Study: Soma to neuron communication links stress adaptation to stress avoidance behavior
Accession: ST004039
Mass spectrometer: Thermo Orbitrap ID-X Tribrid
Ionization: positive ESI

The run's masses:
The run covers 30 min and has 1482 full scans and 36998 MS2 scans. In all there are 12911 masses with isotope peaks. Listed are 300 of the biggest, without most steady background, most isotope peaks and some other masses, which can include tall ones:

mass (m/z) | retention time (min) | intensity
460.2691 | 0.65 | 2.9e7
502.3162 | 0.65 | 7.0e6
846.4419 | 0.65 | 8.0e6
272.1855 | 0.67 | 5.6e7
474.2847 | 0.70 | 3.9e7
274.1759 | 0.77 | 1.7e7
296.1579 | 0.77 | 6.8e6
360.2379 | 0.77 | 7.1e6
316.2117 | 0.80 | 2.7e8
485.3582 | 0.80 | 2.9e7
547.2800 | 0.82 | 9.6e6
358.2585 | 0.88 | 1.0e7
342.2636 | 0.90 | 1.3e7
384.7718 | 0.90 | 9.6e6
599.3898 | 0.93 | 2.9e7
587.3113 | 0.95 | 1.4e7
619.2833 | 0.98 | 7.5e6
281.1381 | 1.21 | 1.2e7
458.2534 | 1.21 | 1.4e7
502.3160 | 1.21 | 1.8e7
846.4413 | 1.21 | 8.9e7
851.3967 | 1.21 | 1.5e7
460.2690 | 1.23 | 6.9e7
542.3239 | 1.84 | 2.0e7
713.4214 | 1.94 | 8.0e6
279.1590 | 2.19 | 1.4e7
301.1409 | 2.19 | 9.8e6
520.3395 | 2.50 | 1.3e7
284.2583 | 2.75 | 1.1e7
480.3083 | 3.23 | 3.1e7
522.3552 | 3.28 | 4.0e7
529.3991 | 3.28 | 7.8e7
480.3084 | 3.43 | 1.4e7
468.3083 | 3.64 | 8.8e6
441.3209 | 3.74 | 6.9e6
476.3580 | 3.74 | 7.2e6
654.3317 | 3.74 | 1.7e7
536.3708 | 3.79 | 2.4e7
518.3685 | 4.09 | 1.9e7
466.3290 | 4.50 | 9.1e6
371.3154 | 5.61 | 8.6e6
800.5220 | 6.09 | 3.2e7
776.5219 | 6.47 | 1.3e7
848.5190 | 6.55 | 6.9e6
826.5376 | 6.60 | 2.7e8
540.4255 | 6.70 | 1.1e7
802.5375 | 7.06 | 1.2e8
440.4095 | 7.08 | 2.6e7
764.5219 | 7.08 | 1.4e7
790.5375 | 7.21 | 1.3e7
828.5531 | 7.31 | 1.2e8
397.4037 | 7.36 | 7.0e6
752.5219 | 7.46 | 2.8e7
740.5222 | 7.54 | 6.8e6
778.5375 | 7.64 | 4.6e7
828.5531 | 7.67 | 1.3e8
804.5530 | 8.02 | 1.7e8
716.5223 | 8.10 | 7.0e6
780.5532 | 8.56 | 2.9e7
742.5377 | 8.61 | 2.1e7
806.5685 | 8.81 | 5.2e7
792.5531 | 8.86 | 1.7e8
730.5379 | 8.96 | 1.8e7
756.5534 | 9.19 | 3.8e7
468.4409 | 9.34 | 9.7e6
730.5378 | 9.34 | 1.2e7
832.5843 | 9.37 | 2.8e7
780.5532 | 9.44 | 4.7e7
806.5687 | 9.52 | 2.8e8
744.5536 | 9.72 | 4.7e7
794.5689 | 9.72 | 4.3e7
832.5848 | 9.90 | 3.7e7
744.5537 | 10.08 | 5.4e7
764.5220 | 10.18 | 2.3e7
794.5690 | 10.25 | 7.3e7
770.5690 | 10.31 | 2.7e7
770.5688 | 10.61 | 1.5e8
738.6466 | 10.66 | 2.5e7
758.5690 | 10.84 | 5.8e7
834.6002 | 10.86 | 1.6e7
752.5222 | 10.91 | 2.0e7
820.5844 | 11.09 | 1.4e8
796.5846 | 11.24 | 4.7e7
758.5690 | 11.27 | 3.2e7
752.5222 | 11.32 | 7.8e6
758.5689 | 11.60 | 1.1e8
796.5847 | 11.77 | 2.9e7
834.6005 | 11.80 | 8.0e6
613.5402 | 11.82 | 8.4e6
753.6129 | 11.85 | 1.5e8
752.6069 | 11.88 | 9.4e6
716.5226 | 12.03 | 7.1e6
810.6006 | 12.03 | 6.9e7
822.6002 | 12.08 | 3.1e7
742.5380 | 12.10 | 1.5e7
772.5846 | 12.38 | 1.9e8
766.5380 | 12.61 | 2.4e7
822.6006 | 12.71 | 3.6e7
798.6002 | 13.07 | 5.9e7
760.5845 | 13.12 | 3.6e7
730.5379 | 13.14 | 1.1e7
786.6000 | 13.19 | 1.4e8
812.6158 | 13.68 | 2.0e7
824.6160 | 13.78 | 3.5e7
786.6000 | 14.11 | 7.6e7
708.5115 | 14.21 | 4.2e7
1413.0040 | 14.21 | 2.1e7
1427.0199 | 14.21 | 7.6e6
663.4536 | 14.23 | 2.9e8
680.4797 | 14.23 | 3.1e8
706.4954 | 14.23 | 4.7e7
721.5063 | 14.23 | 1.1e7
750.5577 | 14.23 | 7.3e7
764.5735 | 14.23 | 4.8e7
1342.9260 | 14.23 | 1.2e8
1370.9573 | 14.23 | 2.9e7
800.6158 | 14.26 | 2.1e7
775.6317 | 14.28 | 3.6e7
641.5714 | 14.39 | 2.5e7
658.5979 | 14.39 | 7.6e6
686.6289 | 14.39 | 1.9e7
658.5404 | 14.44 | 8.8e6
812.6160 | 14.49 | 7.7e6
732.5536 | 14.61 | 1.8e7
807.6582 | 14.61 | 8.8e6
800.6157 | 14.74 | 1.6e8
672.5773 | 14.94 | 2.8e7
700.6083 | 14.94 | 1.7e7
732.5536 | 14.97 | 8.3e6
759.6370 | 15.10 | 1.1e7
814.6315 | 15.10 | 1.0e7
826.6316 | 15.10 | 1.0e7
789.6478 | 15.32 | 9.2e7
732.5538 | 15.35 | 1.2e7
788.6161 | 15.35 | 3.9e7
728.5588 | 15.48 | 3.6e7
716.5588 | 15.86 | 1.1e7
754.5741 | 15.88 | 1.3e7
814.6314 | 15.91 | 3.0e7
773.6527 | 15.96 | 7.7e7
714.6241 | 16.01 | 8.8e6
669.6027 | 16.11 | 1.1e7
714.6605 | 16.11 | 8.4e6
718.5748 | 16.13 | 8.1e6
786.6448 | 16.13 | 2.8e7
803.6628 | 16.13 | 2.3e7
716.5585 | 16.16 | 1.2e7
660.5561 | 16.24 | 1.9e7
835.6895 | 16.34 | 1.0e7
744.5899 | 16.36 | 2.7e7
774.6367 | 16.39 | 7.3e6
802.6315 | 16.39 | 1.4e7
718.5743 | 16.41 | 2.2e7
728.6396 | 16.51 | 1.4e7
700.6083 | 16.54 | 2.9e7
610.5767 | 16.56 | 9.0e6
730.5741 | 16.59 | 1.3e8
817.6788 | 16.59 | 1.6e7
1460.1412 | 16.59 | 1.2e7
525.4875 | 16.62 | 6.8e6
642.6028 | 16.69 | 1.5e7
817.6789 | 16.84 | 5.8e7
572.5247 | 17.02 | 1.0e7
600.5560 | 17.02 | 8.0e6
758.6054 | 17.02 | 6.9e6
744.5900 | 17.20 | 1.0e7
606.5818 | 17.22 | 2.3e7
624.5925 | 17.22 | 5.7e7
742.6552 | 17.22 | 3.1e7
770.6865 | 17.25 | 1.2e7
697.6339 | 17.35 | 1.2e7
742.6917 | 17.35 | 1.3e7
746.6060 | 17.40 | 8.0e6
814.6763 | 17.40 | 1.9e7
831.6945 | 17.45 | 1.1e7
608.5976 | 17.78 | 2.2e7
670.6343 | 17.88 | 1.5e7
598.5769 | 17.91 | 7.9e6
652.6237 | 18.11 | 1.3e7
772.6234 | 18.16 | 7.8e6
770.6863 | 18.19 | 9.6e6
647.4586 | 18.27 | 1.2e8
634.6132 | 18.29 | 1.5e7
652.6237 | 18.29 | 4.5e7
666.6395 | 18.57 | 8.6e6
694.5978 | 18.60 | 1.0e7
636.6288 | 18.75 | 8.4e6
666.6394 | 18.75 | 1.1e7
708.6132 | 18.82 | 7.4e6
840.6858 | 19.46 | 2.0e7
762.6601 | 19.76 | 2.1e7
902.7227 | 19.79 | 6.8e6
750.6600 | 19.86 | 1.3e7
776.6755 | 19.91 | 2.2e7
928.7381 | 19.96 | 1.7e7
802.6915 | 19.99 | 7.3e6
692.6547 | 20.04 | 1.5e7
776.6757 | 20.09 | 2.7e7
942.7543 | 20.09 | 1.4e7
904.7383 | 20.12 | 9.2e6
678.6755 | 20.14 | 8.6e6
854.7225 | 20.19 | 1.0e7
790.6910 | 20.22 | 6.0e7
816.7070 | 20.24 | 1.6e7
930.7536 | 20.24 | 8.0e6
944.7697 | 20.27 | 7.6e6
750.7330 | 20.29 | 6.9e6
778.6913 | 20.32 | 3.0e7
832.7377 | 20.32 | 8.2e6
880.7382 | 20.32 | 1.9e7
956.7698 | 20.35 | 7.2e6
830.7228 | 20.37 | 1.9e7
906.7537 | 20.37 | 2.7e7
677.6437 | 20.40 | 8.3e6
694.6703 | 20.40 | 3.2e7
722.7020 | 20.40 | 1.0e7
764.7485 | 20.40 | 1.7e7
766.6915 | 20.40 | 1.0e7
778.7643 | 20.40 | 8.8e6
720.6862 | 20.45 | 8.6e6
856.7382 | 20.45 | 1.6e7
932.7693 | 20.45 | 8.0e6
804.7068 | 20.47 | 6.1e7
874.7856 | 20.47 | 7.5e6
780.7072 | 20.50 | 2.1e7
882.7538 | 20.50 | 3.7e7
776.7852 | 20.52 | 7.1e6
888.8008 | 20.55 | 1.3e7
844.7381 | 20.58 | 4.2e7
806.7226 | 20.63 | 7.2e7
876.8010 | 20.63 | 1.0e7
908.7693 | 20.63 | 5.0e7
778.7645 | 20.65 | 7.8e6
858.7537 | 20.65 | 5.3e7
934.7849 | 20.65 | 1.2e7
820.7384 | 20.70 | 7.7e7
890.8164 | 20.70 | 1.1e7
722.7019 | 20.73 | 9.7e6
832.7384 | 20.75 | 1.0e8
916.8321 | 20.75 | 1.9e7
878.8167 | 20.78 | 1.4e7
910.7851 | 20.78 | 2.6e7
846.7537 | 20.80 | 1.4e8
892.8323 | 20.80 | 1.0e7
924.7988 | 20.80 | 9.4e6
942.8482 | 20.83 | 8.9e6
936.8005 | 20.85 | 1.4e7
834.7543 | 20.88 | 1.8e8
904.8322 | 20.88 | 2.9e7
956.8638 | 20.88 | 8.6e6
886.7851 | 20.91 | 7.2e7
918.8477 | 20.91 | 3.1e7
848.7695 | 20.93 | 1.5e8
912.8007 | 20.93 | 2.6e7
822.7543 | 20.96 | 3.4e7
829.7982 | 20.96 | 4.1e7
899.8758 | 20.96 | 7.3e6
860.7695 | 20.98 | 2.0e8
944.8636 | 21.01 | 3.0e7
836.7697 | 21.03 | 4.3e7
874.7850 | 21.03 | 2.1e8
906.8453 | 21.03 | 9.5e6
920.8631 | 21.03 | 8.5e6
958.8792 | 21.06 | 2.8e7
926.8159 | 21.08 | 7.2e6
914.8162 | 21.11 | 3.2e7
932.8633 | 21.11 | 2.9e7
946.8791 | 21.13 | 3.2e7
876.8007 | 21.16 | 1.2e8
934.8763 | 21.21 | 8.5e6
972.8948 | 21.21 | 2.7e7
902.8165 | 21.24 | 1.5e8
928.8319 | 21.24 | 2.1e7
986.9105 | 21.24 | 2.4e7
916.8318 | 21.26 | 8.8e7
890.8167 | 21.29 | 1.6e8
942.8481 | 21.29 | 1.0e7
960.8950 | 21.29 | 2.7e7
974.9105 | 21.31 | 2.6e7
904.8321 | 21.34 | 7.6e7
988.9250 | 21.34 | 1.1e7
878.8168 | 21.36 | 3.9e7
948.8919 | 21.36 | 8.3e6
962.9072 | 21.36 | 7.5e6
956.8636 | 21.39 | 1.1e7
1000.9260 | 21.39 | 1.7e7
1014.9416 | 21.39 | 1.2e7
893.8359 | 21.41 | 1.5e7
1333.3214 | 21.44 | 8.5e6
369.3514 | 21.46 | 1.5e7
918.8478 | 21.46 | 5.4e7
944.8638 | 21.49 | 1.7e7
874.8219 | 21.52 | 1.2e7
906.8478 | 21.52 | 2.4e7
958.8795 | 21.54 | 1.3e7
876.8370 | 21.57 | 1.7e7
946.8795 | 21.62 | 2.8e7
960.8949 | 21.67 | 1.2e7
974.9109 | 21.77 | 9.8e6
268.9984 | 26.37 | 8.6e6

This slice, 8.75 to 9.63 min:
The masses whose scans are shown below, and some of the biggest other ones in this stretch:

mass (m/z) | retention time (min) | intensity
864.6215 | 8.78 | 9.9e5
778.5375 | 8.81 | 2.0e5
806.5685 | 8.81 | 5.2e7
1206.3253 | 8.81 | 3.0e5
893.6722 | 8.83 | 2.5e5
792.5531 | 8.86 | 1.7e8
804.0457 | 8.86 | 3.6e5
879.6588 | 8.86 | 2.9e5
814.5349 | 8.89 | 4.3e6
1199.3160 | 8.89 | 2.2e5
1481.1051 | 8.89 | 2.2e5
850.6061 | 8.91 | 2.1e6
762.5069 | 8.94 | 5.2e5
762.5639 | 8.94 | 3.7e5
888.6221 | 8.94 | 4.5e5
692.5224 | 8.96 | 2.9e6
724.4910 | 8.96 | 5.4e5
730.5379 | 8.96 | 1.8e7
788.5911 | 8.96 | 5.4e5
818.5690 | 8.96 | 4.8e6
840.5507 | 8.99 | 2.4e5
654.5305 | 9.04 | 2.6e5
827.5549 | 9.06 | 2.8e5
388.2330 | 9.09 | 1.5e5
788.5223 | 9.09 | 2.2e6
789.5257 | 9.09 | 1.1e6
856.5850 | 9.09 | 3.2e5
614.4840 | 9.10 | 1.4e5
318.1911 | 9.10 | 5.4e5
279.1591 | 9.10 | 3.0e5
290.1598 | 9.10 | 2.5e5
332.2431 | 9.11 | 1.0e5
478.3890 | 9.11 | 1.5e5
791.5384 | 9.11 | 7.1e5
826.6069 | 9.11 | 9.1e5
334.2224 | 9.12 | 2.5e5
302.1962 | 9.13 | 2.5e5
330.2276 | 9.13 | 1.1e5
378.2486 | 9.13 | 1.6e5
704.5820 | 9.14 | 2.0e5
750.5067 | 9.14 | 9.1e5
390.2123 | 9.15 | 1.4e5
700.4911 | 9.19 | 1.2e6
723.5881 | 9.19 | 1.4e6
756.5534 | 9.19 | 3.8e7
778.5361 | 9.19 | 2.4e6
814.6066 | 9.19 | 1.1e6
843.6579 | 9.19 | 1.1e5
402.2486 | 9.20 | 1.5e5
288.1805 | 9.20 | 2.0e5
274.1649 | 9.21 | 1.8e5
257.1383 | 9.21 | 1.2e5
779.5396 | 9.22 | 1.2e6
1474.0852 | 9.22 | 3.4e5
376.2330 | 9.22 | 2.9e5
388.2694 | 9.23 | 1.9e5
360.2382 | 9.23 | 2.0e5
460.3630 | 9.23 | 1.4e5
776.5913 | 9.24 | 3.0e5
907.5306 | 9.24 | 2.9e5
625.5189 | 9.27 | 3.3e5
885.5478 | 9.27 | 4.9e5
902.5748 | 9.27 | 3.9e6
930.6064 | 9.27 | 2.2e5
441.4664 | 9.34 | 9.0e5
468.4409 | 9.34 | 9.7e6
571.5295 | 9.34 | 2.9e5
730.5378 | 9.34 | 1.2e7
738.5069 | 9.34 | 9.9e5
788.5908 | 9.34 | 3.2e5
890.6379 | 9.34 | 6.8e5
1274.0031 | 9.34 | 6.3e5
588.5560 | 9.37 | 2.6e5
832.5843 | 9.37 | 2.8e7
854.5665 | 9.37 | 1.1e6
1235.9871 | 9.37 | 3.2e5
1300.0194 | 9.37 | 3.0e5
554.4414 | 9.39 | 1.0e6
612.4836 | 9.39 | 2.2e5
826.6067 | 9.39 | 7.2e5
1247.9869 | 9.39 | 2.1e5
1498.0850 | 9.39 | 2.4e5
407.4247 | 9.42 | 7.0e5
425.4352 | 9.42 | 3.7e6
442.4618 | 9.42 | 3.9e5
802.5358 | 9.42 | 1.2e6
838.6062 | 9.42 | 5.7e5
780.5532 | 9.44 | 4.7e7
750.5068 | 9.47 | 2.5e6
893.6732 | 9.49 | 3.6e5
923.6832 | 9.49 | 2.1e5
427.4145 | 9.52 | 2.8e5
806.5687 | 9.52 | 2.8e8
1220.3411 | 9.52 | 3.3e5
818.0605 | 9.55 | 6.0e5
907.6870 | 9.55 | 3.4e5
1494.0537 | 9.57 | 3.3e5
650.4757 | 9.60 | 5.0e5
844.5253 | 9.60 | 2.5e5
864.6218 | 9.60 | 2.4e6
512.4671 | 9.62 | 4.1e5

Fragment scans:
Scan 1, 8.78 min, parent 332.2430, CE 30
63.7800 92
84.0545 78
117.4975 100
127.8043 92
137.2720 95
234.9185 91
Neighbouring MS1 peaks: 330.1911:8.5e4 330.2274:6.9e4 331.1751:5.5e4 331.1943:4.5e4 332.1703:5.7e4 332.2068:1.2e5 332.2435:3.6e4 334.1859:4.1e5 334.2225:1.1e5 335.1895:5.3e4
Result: Best ion formula, uncertain: C17H34NO5+. A better scan would help confirm this. Some main peaks are unassigned, so the spectrum may be mixed. The spectrum may be mixed.

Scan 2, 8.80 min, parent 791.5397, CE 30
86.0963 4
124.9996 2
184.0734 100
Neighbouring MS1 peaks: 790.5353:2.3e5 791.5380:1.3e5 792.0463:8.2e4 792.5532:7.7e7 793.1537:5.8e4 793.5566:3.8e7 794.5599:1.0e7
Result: Best ion formula, uncertain: C43H78NNaO8P+. Likely class: Glycerophospholipids. What was isolated is the M+1 isotope of that ion.

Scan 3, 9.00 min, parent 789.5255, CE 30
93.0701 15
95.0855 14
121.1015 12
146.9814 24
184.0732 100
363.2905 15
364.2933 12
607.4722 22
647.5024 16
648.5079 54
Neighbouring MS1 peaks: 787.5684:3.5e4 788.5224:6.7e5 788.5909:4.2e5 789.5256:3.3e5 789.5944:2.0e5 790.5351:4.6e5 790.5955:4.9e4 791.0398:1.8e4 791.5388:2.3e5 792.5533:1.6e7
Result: Composition C45H75NO8P+; not identified further. Likely class: Glycerophospholipids. What was isolated is the M+1 isotope of that ion.

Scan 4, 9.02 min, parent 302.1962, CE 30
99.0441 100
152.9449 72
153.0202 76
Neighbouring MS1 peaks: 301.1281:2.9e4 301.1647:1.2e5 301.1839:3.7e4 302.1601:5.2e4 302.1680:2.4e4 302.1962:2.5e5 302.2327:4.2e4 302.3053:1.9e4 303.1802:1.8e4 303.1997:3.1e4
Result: Best ion formula, uncertain: C15H28NO5+.

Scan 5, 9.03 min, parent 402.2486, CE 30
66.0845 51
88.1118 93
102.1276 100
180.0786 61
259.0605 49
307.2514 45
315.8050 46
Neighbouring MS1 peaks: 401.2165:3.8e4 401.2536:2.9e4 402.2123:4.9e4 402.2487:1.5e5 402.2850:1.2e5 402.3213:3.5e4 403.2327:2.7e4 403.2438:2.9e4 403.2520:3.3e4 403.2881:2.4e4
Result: Best ion formula, uncertain: C20H36NO7+. A better scan would help confirm this. The spectrum may be mixed.
Annotated peaks: m/z 88.1118 C5H14N+ | m/z 102.1276 C6H16N+ | m/z 180.0786 C10H12O3+•

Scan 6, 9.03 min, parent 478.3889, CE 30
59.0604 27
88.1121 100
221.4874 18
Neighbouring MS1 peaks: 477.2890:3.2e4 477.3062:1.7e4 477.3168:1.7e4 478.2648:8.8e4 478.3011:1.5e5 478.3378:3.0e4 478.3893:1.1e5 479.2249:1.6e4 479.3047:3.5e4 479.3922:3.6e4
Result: Best ion formula, uncertain: C29H52NO4+. The spectrum may be mixed.
Annotated peaks: m/z 88.1121 C5H14N+

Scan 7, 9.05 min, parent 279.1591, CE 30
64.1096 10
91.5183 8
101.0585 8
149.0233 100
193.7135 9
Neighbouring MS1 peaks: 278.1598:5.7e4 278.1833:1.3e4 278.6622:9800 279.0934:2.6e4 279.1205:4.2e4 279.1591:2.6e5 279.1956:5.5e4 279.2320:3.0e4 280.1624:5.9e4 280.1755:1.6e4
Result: C16H23O4+; most likely C16H22O4 as [M+H]+. No structure assigned. Likely class: Benzene and substituted derivatives. A better scan would help confirm this.
Annotated peaks: m/z 149.0233 C8H5O3+

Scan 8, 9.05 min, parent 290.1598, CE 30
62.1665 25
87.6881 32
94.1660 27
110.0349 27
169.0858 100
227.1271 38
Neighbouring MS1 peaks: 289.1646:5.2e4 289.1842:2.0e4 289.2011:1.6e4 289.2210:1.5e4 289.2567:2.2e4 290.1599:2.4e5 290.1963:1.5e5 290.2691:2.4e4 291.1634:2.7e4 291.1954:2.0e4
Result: Best ion formula, uncertain: C13H24NO6+.
Chance of each structure for C13H23NO6 [M+H]+: diethyl 2-[(2S)-4-methyl-1-nitropentan-2-yl]propanedioate, CCOC(=O)C(C(=O)OCC)C(CC(C)C)C[N+](=O)[O-] 0.26 | not listed 0.74
Annotated peaks: m/z 169.0858 C9H13O3+ | m/z 227.1271 C12H19O4+ loss of CH5NO2

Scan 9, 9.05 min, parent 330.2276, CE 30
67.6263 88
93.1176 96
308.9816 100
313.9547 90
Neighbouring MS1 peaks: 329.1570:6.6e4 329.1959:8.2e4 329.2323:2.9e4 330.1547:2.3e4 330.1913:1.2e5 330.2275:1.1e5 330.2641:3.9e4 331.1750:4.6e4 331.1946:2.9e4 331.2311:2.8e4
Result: Best ion formula, uncertain: C17H32NO5+. A better scan would help confirm this. Some main peaks are unassigned, so the spectrum may be mixed. The spectrum may be mixed.

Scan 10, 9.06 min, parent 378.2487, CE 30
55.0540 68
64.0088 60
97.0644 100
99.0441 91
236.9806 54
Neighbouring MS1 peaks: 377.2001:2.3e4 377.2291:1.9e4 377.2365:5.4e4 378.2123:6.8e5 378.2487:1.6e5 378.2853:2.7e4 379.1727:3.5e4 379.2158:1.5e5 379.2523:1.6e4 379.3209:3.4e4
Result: Best ion formula, uncertain: C18H36NO7+. The spectrum may be mixed.
Annotated peaks: m/z 55.0540 C4H7+ | m/z 97.0644 C6H9O+ | m/z 99.0441 C5H7O2+

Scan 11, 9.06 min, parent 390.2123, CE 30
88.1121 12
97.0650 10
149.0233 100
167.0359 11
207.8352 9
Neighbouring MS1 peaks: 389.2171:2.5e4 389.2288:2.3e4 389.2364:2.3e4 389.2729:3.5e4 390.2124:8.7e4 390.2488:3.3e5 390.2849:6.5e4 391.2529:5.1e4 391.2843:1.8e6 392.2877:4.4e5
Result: Fragments with one fitting formula: 97.0650 C6H9O+, 88.1121 C5H14N+. The spectrum may be mixed.

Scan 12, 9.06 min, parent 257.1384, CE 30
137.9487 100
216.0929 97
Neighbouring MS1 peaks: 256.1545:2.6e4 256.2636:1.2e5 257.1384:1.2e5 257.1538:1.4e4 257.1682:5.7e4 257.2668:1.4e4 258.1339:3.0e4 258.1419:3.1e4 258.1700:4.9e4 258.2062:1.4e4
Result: Best ion formula, uncertain: C13H21O5+. This ion alone may not settle the call.

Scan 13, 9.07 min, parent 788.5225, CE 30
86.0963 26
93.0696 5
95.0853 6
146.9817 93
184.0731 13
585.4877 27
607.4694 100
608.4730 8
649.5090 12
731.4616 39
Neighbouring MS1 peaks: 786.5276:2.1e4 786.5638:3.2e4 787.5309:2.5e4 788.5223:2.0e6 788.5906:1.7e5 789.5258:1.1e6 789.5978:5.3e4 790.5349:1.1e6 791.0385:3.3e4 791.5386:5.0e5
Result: Best ion formula, uncertain: C43H76NNaO8P+.
Annotated peaks: m/z 86.0963 C5H12N+ | m/z 93.0696 C7H9+ | m/z 95.0853 C7H11+ | m/z 146.9817 C2H5NaO4P+ | m/z 585.4877 C38H65O4+ | m/z 731.4616 C40H69NaO8P+ loss of C3H7N

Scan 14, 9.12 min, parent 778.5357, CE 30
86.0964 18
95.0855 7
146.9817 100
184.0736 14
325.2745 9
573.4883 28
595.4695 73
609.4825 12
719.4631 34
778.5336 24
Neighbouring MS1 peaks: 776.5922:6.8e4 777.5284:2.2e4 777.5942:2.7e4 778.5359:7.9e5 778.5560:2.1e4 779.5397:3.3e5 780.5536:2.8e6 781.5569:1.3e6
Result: C42H78NNaO8P+; most likely C42H78NO8P as [M+Na]+. No structure assigned. Likely class: Glycerophospholipids. A better scan would help confirm this.
Annotated peaks: m/z 86.0964 C5H12N+ | m/z 95.0855 C7H11+ | m/z 146.9817 C2H5NaO4P+ | m/z 573.4883 C37H65O4+ | m/z 778.5336 precursor

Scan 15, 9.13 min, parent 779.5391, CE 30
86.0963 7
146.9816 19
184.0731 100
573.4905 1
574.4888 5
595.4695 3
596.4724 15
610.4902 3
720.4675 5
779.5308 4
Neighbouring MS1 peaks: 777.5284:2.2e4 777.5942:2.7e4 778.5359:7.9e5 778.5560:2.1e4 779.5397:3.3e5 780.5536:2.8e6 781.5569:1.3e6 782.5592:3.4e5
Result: Composition C42H78NNaO8P+; not identified further. Likely class: Glycerophospholipids. What was isolated is the M+1 isotope of that ion.

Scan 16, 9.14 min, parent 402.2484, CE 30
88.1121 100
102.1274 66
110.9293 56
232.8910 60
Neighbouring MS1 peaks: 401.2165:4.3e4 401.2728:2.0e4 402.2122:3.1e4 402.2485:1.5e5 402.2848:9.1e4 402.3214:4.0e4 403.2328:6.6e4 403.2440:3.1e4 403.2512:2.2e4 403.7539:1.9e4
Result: Best ion formula, uncertain: C20H36NO7+. A better scan would help confirm this. The spectrum may be mixed.
Annotated peaks: m/z 88.1121 C5H14N+ | m/z 102.1274 C6H16N+

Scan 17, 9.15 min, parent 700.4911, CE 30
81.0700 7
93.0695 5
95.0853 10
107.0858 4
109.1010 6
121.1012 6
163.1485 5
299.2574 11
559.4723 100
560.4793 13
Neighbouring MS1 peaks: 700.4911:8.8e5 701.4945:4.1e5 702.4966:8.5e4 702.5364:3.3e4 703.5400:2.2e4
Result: phosphatidylethanolamine; PE 33:3; C38H70NO8P; [M+H]+.
Annotated peaks: m/z 81.0700 C6H9+ | m/z 93.0695 C7H9+ | m/z 95.0853 C7H11+ | m/z 107.0858 C8H11+ | m/z 109.1010 C8H13+ | m/z 121.1012 C9H13+ | m/z 163.1485 C12H19+ | m/z 299.2574 C18H35O3+ | m/z 559.4723 C36H63O4+ | m/z 560.4793 C32H67NO4P+

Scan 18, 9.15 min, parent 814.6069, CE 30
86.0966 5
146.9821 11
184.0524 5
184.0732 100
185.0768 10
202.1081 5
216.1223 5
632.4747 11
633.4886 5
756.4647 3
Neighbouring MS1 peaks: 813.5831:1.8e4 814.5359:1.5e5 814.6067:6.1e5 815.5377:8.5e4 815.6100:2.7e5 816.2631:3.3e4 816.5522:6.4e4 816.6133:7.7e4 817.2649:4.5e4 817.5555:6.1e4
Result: Best ion formula, uncertain: C44H85N3O8P+. This ion alone may not settle the call.
Annotated peaks: m/z 86.0966 C5H12N+ | m/z 184.0732 C5H15NO4P+ | m/z 216.1223 C10H18NO4+ | m/z 632.4747 C33H67N3O6P+

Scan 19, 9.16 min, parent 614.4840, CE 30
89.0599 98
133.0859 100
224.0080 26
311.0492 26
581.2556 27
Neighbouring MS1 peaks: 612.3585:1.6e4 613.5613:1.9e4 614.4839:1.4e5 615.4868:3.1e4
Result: C31H68NO10+; most likely C31H64O10 as [M+NH4]+. No structure assigned.
Chance of each structure for C31H64O10 [M+NH4]+: CCCCCCCCCCCCCOCCOCCOCCOCCOCCOCCOCCOCCOCCO 0.18 | not listed 0.82
Annotated peaks: m/z 89.0599 C4H9O2+ | m/z 133.0859 C6H13O3+

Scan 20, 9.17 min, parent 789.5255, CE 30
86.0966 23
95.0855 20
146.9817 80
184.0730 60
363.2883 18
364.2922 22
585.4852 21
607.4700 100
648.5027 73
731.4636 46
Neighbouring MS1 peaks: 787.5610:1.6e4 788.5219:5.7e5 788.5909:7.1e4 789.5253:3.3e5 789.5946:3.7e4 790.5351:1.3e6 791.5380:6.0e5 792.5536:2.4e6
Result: Best ion formula, uncertain: C45H75NO8P+. What was isolated is the M+1 isotope of that ion.

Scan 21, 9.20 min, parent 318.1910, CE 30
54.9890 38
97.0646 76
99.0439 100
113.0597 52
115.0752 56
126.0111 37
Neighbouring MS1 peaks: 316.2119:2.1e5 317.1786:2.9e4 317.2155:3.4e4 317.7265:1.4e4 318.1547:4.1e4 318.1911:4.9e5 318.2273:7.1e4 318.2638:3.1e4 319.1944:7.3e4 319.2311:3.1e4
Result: Best ion formula, uncertain: C15H28NO6+.
Annotated peaks: m/z 97.0646 C6H9O+ | m/z 99.0439 C5H7O2+ | m/z 113.0597 C6H9O2+ | m/z 115.0752 C6H11O2+

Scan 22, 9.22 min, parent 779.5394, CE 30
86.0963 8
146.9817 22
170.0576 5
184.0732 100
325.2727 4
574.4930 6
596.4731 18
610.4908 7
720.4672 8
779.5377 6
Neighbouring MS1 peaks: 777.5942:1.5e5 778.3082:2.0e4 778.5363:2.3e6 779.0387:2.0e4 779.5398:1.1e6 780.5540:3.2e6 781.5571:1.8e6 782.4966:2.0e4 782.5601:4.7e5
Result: Composition C42H78NNaO8P+; not identified further. Likely class: Glycerophospholipids. What was isolated is the M+1 isotope of that ion.

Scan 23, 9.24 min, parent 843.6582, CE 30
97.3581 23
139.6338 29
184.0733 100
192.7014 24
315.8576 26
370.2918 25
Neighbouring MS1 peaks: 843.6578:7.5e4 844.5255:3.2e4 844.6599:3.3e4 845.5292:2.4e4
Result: Best ion formula, uncertain: C47H92N2O8P+.

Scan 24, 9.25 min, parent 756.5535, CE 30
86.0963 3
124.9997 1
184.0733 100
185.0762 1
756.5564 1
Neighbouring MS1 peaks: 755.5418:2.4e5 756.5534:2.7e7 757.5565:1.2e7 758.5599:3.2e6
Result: Appears at about the same time as scan 14, and the two masses fit one molecule, C42H78NO8P, as [M+Na]+ there and [M+H]+ here. That would make the ion C42H79NO8P+.
Annotated peaks: m/z 184.0733 C5H15NO4P+ | m/z 756.5564 precursor

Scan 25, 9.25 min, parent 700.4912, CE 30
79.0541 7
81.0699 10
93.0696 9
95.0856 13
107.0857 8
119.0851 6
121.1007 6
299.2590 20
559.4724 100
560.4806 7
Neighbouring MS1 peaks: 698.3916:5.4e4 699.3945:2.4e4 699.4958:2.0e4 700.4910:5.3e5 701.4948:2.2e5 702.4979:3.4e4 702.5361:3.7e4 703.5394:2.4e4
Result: Fragments are those of a phosphatidylethanolamine. Mass fits PE 33:3, C38H70NO8P, as [M+H]+. Only the total of carbons and double bonds is known.
Annotated peaks: m/z 79.0541 C6H7+ | m/z 81.0699 C6H9+ | m/z 93.0696 C7H9+ | m/z 95.0856 C7H11+ | m/z 107.0857 C8H11+ | m/z 119.0851 C9H11+ | m/z 121.1007 C9H13+ | m/z 559.4724 C36H63O4+ | m/z 560.4806 C32H67NO4P+

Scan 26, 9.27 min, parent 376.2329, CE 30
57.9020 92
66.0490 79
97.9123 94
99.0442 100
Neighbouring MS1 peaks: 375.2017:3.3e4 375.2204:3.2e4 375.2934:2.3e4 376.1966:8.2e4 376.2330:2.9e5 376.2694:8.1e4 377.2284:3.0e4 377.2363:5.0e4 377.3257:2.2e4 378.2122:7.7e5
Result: Best ion formula, uncertain: C18H34NO7+. A better scan would help confirm this. Some main peaks are unassigned, so the spectrum may be mixed.

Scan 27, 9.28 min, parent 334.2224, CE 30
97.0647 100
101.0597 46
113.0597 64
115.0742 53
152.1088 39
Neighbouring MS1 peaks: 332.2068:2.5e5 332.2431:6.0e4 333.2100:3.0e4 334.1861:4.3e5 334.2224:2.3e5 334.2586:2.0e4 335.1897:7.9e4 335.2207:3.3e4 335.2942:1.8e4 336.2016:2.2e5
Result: Composition C16H32NO6+; not identified further. A better scan would help confirm this. The spectrum may be mixed.
Annotated peaks: m/z 97.0647 C6H9O+ | m/z 101.0597 C5H9O2+ | m/z 113.0597 C6H9O2+ | m/z 115.0742 C6H11O2+

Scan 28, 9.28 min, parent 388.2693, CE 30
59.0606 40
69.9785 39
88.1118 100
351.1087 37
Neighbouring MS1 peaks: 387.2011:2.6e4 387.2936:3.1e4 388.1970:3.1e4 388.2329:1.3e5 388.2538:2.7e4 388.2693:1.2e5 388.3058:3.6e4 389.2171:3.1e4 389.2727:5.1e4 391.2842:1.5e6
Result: Composition C20H38NO6+; not identified further. This ion alone may not settle the call. Some main peaks are unassigned, so the spectrum may be mixed. The spectrum may be mixed.

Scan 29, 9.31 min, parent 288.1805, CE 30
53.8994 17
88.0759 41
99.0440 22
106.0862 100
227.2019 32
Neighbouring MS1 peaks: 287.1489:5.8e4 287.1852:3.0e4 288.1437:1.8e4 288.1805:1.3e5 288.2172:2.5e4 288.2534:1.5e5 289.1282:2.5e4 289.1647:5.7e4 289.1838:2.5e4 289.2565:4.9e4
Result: Composition C14H26NO5+; not identified further. A better scan would help confirm this. The spectrum may be mixed.
Annotated peaks: m/z 88.0759 C4H10NO+ | m/z 99.0440 C5H7O2+ | m/z 106.0862 C4H12NO2+

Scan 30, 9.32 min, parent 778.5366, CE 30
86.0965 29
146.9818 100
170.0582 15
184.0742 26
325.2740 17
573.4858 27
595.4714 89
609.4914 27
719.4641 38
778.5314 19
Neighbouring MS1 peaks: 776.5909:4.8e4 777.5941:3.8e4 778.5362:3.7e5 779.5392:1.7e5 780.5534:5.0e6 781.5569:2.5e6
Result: Tentatively PE-NMe(16:0/20:3(8Z,11Z,14Z)), CCCCCC=CCC=CCC=CCCCCCCC(=O)OC(COC(=O)CCCCCCCCCCCCCCC)COP(=O)(O)OCCNC or a related isomer (C42H78NO8P, [M+Na]+). This ion alone may not settle the call.
Annotated peaks: m/z 86.0965 C5H12N+ | m/z 146.9818 C2H5NaO4P+ | m/z 325.2740 C20H37O3+ | m/z 595.4714 C39H63O4+ | m/z 778.5314 precursor

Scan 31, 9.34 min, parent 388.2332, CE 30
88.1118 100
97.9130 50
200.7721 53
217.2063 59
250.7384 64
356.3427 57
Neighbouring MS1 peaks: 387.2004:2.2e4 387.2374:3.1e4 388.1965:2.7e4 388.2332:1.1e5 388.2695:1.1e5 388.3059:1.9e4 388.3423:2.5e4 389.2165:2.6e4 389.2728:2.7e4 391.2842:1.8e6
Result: Best ion formula, uncertain: C19H34NO7+. This ion alone may not settle the call. Some main peaks are unassigned, so the spectrum may be mixed. The spectrum may be mixed.

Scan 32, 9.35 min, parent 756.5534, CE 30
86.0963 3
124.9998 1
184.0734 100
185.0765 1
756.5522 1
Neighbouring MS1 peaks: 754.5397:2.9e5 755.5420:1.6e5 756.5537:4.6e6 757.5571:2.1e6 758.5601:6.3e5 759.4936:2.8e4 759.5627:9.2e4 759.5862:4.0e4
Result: Appears at about the same time as scan 30, and the two masses fit one molecule, C42H78NO8P, as [M+Na]+ there and [M+H]+ here. That would make the ion C42H79NO8P+.
Annotated peaks: m/z 184.0734 C5H15NO4P+ | m/z 756.5522 precursor

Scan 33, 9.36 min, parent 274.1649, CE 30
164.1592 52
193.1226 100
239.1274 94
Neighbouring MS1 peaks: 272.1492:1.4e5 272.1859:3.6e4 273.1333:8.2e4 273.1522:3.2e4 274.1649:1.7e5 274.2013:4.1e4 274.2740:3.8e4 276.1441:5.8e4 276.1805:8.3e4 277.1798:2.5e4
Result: Best ion formula, uncertain: C13H24NO5+.
Annotated peaks: m/z 193.1226 C12H17O2+ | m/z 239.1274 C13H19O4+ loss of H2O + NH3

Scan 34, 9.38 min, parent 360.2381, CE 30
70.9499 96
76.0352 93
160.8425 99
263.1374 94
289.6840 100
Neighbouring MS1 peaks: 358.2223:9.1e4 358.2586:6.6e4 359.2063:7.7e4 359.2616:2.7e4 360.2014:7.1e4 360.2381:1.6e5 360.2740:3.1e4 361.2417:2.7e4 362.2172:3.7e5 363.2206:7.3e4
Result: Best ion formula, uncertain: C18H34NO6+. This ion alone may not settle the call. Some main peaks are unassigned, so the spectrum may be mixed.

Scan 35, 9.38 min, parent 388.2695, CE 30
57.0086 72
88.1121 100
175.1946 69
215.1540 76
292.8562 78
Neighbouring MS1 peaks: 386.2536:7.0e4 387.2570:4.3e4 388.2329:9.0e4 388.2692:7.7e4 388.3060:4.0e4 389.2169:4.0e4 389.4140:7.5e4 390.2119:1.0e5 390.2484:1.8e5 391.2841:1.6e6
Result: Best ion formula, uncertain: C20H38NO6+. This ion alone may not settle the call. Some main peaks are unassigned, so the spectrum may be mixed. The spectrum may be mixed.

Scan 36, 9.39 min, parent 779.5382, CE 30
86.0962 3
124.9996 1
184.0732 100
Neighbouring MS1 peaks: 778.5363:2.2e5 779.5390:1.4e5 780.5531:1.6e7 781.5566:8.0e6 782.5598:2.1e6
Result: Best ion formula, uncertain: C42H78NNaO8P+. Likely class: Glycerophospholipids. What was isolated is the M+1 isotope of that ion.

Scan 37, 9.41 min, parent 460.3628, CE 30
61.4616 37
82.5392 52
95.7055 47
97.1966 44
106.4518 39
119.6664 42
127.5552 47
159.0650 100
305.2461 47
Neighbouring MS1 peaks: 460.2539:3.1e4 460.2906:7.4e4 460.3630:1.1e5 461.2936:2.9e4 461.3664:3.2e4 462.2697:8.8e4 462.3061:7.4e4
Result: Composition C25H50NO6+; not identified further. A better scan would help confirm this. Some main peaks are unassigned, so the spectrum may be mixed. The spectrum may be mixed.

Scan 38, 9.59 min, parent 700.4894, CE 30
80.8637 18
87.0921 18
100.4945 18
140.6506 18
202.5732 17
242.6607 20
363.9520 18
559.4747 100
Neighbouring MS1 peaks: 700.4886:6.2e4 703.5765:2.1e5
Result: Composition C38H71NO8P+; not identified further. A better scan would help confirm this. Some main peaks are unassigned, so the spectrum may be mixed.

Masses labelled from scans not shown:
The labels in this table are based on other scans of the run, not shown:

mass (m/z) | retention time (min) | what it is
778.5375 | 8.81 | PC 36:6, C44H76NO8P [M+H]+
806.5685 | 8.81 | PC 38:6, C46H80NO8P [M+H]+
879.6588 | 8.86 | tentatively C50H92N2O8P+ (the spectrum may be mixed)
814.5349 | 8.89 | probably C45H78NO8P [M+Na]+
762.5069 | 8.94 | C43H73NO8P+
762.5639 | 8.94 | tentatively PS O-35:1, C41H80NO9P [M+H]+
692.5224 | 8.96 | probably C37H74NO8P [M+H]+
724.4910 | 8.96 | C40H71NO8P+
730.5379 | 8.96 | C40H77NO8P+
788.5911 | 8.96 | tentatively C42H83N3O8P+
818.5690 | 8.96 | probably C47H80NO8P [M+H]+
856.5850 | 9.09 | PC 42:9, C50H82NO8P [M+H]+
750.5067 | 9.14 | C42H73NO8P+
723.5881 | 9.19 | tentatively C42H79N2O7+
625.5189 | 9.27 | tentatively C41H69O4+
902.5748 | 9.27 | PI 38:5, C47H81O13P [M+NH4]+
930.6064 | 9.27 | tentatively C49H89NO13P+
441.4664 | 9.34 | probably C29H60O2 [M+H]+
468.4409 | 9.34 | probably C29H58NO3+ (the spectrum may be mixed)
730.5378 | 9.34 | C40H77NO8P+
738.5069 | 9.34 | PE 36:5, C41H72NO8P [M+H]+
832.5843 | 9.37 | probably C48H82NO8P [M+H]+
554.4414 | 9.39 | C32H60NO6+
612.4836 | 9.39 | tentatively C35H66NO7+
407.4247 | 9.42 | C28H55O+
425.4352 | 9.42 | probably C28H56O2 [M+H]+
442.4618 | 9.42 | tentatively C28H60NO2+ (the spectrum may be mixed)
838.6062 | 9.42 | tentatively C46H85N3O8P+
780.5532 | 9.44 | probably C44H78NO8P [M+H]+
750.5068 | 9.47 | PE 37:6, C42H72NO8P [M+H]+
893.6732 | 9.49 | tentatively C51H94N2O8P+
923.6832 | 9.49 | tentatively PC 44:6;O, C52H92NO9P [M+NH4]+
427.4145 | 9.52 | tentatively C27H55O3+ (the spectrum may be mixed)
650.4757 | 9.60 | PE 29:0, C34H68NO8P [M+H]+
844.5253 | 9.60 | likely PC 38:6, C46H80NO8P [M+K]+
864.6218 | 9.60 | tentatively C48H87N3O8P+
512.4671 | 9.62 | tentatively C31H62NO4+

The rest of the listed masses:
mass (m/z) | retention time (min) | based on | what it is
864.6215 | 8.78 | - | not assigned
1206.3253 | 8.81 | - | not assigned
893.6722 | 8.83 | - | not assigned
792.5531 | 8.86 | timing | probably [M+H]+ of the molecule that gives 814.5349 (C45H78NO8P)
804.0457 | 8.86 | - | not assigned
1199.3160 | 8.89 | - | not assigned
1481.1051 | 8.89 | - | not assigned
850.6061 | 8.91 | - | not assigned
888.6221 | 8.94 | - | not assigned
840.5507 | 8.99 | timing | probably [M+Na]+ of the molecule that gives 818.5690 (C47H80NO8P)
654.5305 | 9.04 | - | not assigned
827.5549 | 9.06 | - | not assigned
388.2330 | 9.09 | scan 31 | tentatively C19H34NO7+ (the spectrum may be mixed)
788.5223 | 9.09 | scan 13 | tentatively C43H76NNaO8P+
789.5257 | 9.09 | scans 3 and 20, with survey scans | probably an isotope peak of 788.5223
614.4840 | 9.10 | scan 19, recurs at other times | probably C31H64O10 [M+NH4]+ (perhaps background, or a peak's tail)
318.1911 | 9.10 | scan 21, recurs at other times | tentatively C15H28NO6+ (perhaps background, or a peak's tail)
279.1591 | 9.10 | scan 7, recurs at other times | probably C16H22O4 [M+H]+ (perhaps background, or a peak's tail)
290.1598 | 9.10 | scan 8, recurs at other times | tentatively C13H24NO6+ (perhaps background, or a peak's tail)
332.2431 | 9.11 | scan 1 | tentatively C17H34NO5+ (the spectrum may be mixed)
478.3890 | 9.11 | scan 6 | tentatively C29H52NO4+ (the spectrum may be mixed)
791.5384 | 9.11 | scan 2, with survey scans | probably an isotope peak of 790.5352
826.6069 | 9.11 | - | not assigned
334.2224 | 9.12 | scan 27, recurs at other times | probably C16H32NO6+ (the spectrum may be mixed) (perhaps background, or a peak's tail)
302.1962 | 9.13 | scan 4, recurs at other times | tentatively C15H28NO5+ (perhaps background, or a peak's tail)
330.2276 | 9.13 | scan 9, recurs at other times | tentatively C17H32NO5+ (the spectrum may be mixed) (perhaps background, or a peak's tail)
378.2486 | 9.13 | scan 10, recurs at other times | tentatively C18H36NO7+ (the spectrum may be mixed) (perhaps background, or a peak's tail)
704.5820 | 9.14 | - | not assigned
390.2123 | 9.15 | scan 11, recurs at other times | not assigned (perhaps background, or a peak's tail)
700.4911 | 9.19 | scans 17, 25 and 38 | PE 33:3, C38H70NO8P [M+H]+
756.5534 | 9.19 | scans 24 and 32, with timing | probably [M+H]+ of the molecule that gives 778.5361 (tentatively PE-NMe(16:0/20:3(8Z,11Z,14Z)) or an isomer)
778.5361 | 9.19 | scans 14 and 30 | tentatively PE-NMe(16:0/20:3(8Z,11Z,14Z)) or an isomer, C42H78NO8P [M+Na]+
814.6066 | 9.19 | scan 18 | tentatively C44H85N3O8P+
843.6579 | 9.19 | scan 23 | tentatively C47H92N2O8P+
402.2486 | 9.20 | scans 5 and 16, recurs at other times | tentatively C20H36NO7+ (the spectrum may be mixed) (perhaps background, or a peak's tail)
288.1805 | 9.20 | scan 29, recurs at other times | probably C14H26NO5+ (the spectrum may be mixed) (perhaps background, or a peak's tail)
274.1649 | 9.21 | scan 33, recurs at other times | tentatively C13H24NO5+ (perhaps background, or a peak's tail)
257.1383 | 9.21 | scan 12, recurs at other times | tentatively C13H21O5+ (perhaps background, or a peak's tail)
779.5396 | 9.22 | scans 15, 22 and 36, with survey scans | probably an isotope peak of 778.5361
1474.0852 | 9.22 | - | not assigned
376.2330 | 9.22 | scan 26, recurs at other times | tentatively C18H34NO7+ (the spectrum may be mixed) (perhaps background, or a peak's tail)
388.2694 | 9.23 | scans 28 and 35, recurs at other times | probably C20H38NO6+ (the spectrum may be mixed) (perhaps background, or a peak's tail)
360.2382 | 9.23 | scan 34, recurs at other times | tentatively C18H34NO6+ (the spectrum may be mixed) (perhaps background, or a peak's tail)
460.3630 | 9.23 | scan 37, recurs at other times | probably C25H50NO6+ (the spectrum may be mixed) (perhaps background, or a peak's tail)
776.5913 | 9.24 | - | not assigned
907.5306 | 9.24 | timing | probably [M+Na]+ of the molecule that gives 902.5748 (PI 38:5)
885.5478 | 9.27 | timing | probably [M+H]+ of the molecule that gives 902.5748 (PI 38:5)
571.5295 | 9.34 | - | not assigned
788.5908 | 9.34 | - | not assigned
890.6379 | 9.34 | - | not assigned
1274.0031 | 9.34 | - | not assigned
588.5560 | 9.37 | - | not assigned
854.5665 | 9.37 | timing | probably [M+Na]+ of the molecule that gives 832.5843 (C48H82NO8P)
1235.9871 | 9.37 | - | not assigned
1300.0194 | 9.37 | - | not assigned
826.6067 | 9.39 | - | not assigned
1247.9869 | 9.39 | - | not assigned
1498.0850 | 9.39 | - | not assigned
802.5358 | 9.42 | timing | probably [M+Na]+ of the molecule that gives 780.5532 (C44H78NO8P)
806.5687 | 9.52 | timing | probably [M+H]+ of the molecule that gives 844.5253 (likely PC 38:6)
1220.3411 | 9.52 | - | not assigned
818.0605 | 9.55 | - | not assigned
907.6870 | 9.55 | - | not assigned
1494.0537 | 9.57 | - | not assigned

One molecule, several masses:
- At 8.89 min, 2 masses probably come from one molecule, C45H78NO8P: 814.5349 [M+Na]+ and 792.5531 [M+H]+.
- At 8.96 min, 2 masses probably come from one molecule, C47H80NO8P: 818.5690 [M+H]+ and 840.5507 [M+Na]+.
- At 9.19 min, 2 masses probably come from one molecule, tentatively PE-NMe(16:0/20:3(8Z,11Z,14Z)) or an isomer (C42H78NO8P): 778.5361 [M+Na]+ and 756.5534 [M+H]+.
- At 9.27 min, 3 masses probably come from one molecule, PI 38:5 (C47H81O13P): 902.5748 [M+NH4]+, 885.5478 [M+H]+ and 907.5306 [M+Na]+.
- At 9.37 min, 2 masses probably come from one molecule, C48H82NO8P: 832.5843 [M+H]+ and 854.5665 [M+Na]+.
- At 9.44 min, 2 masses probably come from one molecule, C44H78NO8P: 780.5532 [M+H]+ and 802.5358 [M+Na]+.
- At 9.60 min, 2 masses probably come from one molecule, likely PC 38:6 (C46H80NO8P): 844.5253 [M+K]+ and 806.5687 [M+H]+.